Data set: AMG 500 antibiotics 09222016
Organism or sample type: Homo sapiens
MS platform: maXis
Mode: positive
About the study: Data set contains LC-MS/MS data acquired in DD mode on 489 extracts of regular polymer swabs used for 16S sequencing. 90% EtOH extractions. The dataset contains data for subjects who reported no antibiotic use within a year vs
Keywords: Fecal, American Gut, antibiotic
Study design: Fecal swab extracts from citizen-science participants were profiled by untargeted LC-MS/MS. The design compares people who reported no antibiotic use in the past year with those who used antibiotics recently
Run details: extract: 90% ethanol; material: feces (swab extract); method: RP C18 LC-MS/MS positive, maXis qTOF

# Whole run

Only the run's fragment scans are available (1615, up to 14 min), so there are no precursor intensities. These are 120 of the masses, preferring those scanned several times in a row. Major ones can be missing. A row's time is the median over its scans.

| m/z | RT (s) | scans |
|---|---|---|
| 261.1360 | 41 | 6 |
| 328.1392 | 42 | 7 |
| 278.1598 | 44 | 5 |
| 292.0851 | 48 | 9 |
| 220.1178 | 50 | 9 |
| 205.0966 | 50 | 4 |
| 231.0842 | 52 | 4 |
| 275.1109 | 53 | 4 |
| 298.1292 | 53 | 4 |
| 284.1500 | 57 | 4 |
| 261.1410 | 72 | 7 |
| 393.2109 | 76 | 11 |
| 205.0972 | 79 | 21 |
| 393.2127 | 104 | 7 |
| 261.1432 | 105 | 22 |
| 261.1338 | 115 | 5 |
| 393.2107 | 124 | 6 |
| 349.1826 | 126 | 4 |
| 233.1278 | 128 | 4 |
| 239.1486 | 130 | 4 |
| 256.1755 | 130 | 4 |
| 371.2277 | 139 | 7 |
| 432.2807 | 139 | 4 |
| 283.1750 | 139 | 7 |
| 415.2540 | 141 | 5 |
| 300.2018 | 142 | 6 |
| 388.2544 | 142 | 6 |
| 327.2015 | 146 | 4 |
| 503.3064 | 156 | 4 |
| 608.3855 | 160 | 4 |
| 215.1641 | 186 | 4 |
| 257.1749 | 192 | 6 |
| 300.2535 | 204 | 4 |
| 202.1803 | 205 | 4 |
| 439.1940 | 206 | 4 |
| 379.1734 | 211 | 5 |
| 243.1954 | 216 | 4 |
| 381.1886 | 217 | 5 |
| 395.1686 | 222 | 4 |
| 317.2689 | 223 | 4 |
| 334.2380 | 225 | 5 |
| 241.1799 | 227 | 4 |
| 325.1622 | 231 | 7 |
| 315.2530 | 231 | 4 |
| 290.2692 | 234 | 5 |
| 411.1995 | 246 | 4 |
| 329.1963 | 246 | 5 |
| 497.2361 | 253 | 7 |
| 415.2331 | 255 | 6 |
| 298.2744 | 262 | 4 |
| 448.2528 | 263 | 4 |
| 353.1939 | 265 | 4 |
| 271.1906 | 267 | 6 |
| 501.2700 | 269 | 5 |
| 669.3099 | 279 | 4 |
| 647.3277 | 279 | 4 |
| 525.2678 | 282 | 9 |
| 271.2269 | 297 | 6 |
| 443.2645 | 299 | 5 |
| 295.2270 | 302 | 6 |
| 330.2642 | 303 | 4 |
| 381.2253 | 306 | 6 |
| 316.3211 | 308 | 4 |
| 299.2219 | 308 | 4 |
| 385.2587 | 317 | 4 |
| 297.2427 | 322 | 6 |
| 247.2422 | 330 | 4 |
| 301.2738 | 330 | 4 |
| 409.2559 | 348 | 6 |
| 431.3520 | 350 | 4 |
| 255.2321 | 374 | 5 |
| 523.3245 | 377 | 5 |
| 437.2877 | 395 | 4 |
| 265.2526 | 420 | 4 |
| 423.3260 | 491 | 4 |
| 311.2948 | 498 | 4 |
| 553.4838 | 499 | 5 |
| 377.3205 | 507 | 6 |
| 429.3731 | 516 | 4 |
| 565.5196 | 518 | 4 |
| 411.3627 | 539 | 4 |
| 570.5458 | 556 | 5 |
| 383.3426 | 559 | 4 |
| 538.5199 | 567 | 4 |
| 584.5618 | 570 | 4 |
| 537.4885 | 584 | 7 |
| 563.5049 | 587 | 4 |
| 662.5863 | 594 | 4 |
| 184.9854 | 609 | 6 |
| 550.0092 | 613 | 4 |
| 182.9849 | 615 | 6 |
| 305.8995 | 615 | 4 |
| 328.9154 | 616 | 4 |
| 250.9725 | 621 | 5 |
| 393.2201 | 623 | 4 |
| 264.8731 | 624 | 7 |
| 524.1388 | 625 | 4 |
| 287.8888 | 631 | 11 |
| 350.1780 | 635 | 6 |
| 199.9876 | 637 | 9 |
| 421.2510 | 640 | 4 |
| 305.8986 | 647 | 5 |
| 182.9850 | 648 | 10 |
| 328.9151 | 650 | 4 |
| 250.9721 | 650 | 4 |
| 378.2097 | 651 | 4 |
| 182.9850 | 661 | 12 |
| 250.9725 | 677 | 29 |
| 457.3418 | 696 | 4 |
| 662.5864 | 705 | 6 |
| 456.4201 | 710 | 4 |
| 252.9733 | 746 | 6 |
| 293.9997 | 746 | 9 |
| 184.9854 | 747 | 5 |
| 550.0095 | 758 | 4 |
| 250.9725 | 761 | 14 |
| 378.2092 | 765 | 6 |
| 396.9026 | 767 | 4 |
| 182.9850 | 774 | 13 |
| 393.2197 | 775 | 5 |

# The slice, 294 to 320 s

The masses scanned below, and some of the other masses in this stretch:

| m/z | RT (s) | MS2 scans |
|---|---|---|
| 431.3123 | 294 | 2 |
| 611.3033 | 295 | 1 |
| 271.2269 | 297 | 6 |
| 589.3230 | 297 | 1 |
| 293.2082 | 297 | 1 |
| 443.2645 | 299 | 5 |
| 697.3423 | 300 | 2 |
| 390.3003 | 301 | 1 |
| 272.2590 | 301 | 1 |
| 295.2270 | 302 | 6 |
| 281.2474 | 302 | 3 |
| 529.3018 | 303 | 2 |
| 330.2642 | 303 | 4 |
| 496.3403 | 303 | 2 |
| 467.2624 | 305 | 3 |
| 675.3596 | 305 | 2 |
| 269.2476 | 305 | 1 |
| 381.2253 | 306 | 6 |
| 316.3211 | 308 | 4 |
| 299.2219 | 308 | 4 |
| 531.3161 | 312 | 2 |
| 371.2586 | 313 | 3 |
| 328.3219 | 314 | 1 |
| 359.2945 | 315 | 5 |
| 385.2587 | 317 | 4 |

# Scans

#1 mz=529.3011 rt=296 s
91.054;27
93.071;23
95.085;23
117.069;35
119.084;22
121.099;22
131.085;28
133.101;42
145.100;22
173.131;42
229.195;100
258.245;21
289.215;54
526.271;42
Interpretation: By mass alone: 145.100 C11H13+, 133.101 C10H13+, 131.085 C10H11+, 91.054 C7H7+. Commonly read as 91.054 (benzyl or tropylium), though other structures fit.

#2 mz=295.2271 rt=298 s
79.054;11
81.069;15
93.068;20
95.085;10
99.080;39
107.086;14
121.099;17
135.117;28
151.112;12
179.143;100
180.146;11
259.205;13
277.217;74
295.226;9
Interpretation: Composition C18H31O3+; not identified further. May be an in-source fragment. (p = 1.00).
Peak assignments:
- 295.226 C18H31O3+ precursor
- 259.205 C18H27O+ (loss of 2 H2O)
- 179.143 C12H19O+
- 151.112 C10H15O+
- 135.117 C10H15+
- 107.086 C8H11+
- 99.080 C6H11O+
- 95.085 C7H11+
- 81.069 C6H9+
- 79.054 C6H7+

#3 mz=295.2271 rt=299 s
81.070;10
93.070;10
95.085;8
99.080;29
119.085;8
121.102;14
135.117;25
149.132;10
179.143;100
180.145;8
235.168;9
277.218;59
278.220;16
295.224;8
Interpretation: [M+H]+ of FA 18:3;O, C18H30O3; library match, given at the level the spectrum supports. Belongs to fatty acid.
Peak assignments:
- 295.224 C18H31O3+ precursor
- 235.168 C15H23O2+ (loss of C3H8O)
- 179.143 C12H19O+
- 149.132 C11H17+
- 135.117 C10H15+
- 119.085 C9H11+
- 99.080 C6H11O+
- 95.085 C7H11+
- 93.070 C7H9+
- 81.070 C6H9+

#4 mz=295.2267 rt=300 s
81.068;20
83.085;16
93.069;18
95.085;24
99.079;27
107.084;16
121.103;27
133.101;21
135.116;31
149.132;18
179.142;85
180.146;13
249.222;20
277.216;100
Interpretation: Composition C18H31O3+; not identified further. May be an in-source fragment. (p = 1.00).
Peak assignments:
- 277.216 C18H29O2+ (loss of H2O)
- 179.142 C12H19O+
- 149.132 C11H17+
- 135.116 C10H15+
- 133.101 C10H13+
- 107.084 C8H11+
- 99.079 C6H11O+
- 95.085 C7H11+
- 93.069 C7H9+
- 83.085 C6H11+

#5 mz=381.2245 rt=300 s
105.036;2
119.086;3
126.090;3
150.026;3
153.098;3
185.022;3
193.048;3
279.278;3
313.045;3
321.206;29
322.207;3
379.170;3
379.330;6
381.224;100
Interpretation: Tentative composition C19H34NaO6+. A better scan would help confirm this. (p = 0.89).
Peak assignments:
- 381.224 C19H34NaO6+ precursor
- 321.206 C19H29O4+
- 119.086 C9H11+

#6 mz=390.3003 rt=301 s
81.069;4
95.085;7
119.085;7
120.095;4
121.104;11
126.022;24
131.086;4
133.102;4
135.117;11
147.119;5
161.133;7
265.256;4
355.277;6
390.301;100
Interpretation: Composition C24H40NO3+; not identified further.

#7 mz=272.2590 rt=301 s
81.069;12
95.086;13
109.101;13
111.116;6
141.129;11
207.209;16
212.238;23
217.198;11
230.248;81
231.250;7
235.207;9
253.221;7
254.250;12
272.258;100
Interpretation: Tentative composition C16H34NO2+. (p = 0.86).
Peak assignments:
- 272.258 C16H34NO2+ precursor
- 230.248 C14H32NO+ (loss of C2H2O)
- 111.116 C8H15+
- 109.101 C8H13+
- 95.086 C7H11+
- 81.069 C6H9+

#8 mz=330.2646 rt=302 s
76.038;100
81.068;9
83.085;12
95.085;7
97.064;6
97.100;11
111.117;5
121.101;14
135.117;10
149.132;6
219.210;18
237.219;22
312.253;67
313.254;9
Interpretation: [M+H]+ of 3-hydroxyhexadecanoyl glycine (C18H35NO4); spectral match. CCCCCCCCCCCCCC(O)CC(=O)NCC(=O)O Branching and double-bond position are not determined by this spectrum. (Carboxylic acids and derivatives).
Peak assignments:
- 312.253 C18H34NO3+ (loss of H2O)
- 219.210 C16H27+
- 149.132 C11H17+
- 135.117 C10H15+
- 121.101 C9H13+
- 111.117 C8H15+
- 97.100 C7H13+
- 97.064 C6H9O+
- 95.085 C7H11+
- 83.085 C6H11+
- 76.038 C2H6NO2+

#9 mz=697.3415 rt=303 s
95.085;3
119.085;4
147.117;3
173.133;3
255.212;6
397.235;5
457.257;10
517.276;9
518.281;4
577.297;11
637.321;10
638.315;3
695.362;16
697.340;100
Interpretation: Losses from the precursor: C6H12O6 to 517.276. By mass alone: 119.085 C9H11+, 95.085 C7H11+.

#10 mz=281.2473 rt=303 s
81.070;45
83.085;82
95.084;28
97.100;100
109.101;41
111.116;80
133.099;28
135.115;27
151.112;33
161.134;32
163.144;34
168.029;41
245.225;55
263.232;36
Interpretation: Composition C18H33O2+; not identified further. A better scan would help confirm this.

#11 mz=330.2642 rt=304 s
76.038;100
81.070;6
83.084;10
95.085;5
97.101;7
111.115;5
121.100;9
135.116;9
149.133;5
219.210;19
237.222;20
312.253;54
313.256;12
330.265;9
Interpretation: [M+H]+ of 3-hydroxyhexadecanoyl glycine (C18H35NO4); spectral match. CCCCCCCCCCCCCC(O)CC(=O)NCC(=O)O Chain isomers are possible. Compound class: Organic acids and derivatives / Carboxylic acids and derivatives.
Peak assignments:
- 330.265 C18H36NO4+ precursor
- 312.253 C18H34NO3+ (loss of H2O)
- 219.210 C16H27+
- 149.133 C11H17+
- 135.116 C10H15+
- 121.100 C9H13+
- 97.101 C7H13+
- 95.085 C7H11+
- 83.084 C6H11+
- 81.070 C6H9+
- 76.038 C2H6NO2+

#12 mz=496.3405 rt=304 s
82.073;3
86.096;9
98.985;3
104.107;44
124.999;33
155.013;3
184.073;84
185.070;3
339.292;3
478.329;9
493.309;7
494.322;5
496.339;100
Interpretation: Level 3: LPC 16:0 | C24H50NO7P | [M+H]+.
Peak assignments:
- 496.339 C24H51NO7P+ precursor
- 184.073 C5H15NO4P+
- 124.999 C2H6O4P+
- 104.107 C5H14NO+
- 86.096 C5H12N+

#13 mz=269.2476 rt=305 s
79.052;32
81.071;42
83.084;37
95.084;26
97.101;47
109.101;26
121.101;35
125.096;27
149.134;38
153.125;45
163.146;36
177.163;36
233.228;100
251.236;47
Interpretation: Composition C17H33O2+; not identified further.

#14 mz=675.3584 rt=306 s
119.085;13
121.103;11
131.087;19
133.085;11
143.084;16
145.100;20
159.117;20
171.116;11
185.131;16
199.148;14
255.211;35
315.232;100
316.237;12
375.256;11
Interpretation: By mass alone: 171.116 C13H15+, 159.117 C12H15+, 145.100 C11H13+, 119.085 C9H11+.

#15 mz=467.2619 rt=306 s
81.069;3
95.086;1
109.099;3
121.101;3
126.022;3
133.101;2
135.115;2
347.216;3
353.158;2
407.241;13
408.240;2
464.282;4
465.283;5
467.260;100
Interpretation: Ion C23H40NaO8+, likely [M+Na]+ of C23H40O8; structure open. (p = 0.89).
Peak assignments:
- 467.260 C23H40NaO8+ precursor
- 407.241 C23H35O6+
- 133.101 C10H13+
- 121.101 C9H13+
- 95.086 C7H11+
- 81.069 C6H9+

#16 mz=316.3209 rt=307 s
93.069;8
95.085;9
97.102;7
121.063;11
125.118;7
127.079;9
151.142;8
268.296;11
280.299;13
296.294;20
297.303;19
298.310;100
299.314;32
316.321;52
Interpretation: Ion C19H42NO2+, likely [M+H]+ of C19H41NO2; structure open. (p = 0.78).
Peak assignments:
- 316.321 C19H42NO2+ precursor
- 298.310 C19H40NO+ (loss of H2O)
- 280.299 C19H38N+ (loss of 2 H2O)
- 97.102 C7H13+
- 95.085 C7H11+

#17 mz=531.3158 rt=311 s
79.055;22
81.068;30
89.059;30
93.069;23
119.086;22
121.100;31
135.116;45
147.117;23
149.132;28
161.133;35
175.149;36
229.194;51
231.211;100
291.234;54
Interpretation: By mass alone: 149.132 C11H17+, 135.116 C10H15+, 89.059 C4H9O2+. Commonly read as 89.059 (polyethylene glycol unit), though other structures fit.

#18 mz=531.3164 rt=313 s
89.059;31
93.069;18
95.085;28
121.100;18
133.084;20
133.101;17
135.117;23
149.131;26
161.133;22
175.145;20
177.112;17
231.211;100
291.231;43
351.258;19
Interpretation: Ion C27H47O10+, likely [M+H]+ of C27H46O10; structure open. (p = 0.87).
Peak assignments:
- 291.231 C19H31O2+
- 231.211 C17H27+
- 177.112 C8H17O4+
- 161.133 C12H17+
- 149.131 C11H17+
- 135.117 C10H15+
- 133.101 C10H13+
- 95.085 C7H11+
- 93.069 C7H9+
- 89.059 C4H9O2+

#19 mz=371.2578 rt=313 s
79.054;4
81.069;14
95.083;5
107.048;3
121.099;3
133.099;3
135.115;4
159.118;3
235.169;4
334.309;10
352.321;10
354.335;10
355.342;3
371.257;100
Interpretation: Composition C24H35O3+; not identified further.

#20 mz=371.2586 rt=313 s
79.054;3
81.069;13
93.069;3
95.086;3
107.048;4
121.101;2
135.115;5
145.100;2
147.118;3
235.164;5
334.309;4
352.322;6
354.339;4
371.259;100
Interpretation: By mass alone: 121.101 C9H13+, 93.069 C7H9+, 79.054 C6H7+.

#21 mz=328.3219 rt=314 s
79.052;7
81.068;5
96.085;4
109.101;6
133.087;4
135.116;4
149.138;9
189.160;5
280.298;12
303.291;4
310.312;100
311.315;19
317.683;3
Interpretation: Tentative composition C20H42NO2+. A better scan would help confirm this.

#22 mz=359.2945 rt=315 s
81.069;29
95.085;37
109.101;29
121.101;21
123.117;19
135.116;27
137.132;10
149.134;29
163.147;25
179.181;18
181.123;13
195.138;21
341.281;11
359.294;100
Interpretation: Tentatively Lithocholic acid, CC(CCC(=O)O)C1CCC2C3CCC4CC(O)CCC4(C)C3CCC12C (C24H40O3, [M+H-H2O]+). (p = 0.58). Likely class: Steroids and steroid derivatives.
Peak assignments:
- 359.294 C24H39O2+ precursor
- 195.138 C12H19O2+
- 163.147 C12H19+
- 137.132 C10H17+
- 135.116 C10H15+
- 123.117 C9H15+
- 121.101 C9H13+
- 109.101 C8H13+
- 95.085 C7H11+
- 81.069 C6H9+
Chance of each structure for C24H40O3 [M+H-H2O]+:
- Lithocholic acid, CC(CCC(=O)O)C1CCC2C3CCC4CC(O)CCC4(C)C3CCC12C (0.58)
- CC(CCC(=O)O)C1CCC2C3CCC4CCCC(O)C4(C)C3CCC12C (0.04)
- 7alpha-Hydroxy-5beta-cholan-24-oic Acid, CC(CCC(=O)O)C1CCC2C3C(O)CC4CCCCC4(C)C3CCC12C (0.03)
- other (0.35)

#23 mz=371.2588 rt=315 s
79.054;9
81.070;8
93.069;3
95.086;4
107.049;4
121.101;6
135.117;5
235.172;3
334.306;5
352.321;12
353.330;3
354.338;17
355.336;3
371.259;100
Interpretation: Tentative composition C24H35O3+.

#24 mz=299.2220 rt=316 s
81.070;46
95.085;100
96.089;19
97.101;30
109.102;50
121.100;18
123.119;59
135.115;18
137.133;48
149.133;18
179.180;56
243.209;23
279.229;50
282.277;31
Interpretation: Tentative composition C17H31O4+.

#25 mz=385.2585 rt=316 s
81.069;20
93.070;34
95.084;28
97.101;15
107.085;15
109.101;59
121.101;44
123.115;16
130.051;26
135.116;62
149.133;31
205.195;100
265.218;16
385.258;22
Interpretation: Ion C21H37O6+, likely [M+H]+ of C21H36O6; structure open. (p = 0.83).
Peak assignments:
- 385.258 C21H37O6+ precursor
- 149.133 C11H17+
- 135.116 C10H15+
- 121.101 C9H13+
- 109.101 C8H13+
- 107.085 C8H11+
- 97.101 C7H13+
- 93.070 C7H9+
- 81.069 C6H9+

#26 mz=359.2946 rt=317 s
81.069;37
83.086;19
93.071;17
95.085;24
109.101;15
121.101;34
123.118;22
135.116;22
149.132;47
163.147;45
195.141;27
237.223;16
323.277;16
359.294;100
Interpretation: Composition C24H39O2+; not identified further.

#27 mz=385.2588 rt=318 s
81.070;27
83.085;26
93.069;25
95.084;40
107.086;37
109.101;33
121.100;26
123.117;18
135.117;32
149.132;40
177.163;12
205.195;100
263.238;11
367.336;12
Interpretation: Ion C21H37O6+, likely [M+H]+ of C21H36O6; structure open. (p = 0.84).
Peak assignments:
- 205.195 C15H25+
- 177.163 C13H21+
- 149.132 C11H17+
- 135.117 C10H15+
- 123.117 C9H15+
- 121.100 C9H13+
- 109.101 C8H13+
- 107.086 C8H11+
- 93.069 C7H9+
- 83.085 C6H11+
- 81.070 C6H9+

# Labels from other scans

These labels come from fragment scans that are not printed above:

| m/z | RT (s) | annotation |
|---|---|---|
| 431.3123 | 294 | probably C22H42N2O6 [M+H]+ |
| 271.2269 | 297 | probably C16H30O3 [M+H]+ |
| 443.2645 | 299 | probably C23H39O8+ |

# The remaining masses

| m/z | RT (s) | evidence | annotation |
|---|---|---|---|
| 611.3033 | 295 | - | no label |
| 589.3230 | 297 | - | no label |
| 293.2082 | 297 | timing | probably [M+Na]+ of the molecule that gives 271.2269 (C16H30O3) |
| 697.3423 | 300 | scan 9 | no label |
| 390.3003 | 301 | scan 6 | probably C24H40NO3+ |
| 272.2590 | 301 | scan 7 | tentatively C16H34NO2+ |
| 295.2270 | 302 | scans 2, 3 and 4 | putatively FA 18:3;O, C18H30O3 [M+H]+ |
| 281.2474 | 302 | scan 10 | probably C18H33O2+ |
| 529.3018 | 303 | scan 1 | no label |
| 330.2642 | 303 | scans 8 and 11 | putatively 3-hydroxyhexadecanoyl glycine or an isomer, C18H35NO4 [M+H]+ |
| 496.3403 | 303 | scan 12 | LPC 16:0, C24H50NO7P [M+H]+ |
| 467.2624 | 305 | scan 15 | probably C23H40O8 [M+Na]+ |
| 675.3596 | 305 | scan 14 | no label |
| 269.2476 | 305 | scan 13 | probably C17H33O2+ |
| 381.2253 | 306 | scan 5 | tentatively C19H34NaO6+ |
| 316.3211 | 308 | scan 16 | probably C19H41NO2 [M+H]+ |
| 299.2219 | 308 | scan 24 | tentatively C17H31O4+ |
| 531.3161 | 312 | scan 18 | probably C27H46O10 [M+H]+ |
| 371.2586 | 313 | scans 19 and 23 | probably C24H35O3+ |
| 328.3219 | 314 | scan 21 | tentatively C20H42NO2+ |
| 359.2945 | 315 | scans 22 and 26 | tentatively Lithocholic acid, C24H40O3 [M+H-H2O]+ |
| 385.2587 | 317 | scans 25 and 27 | probably C21H36O6 [M+H]+ |

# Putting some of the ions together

- At 297 s, 2 masses probably come from one molecule, C16H30O3: 271.2269 [M+H]+ and 293.2082 [M+Na]+.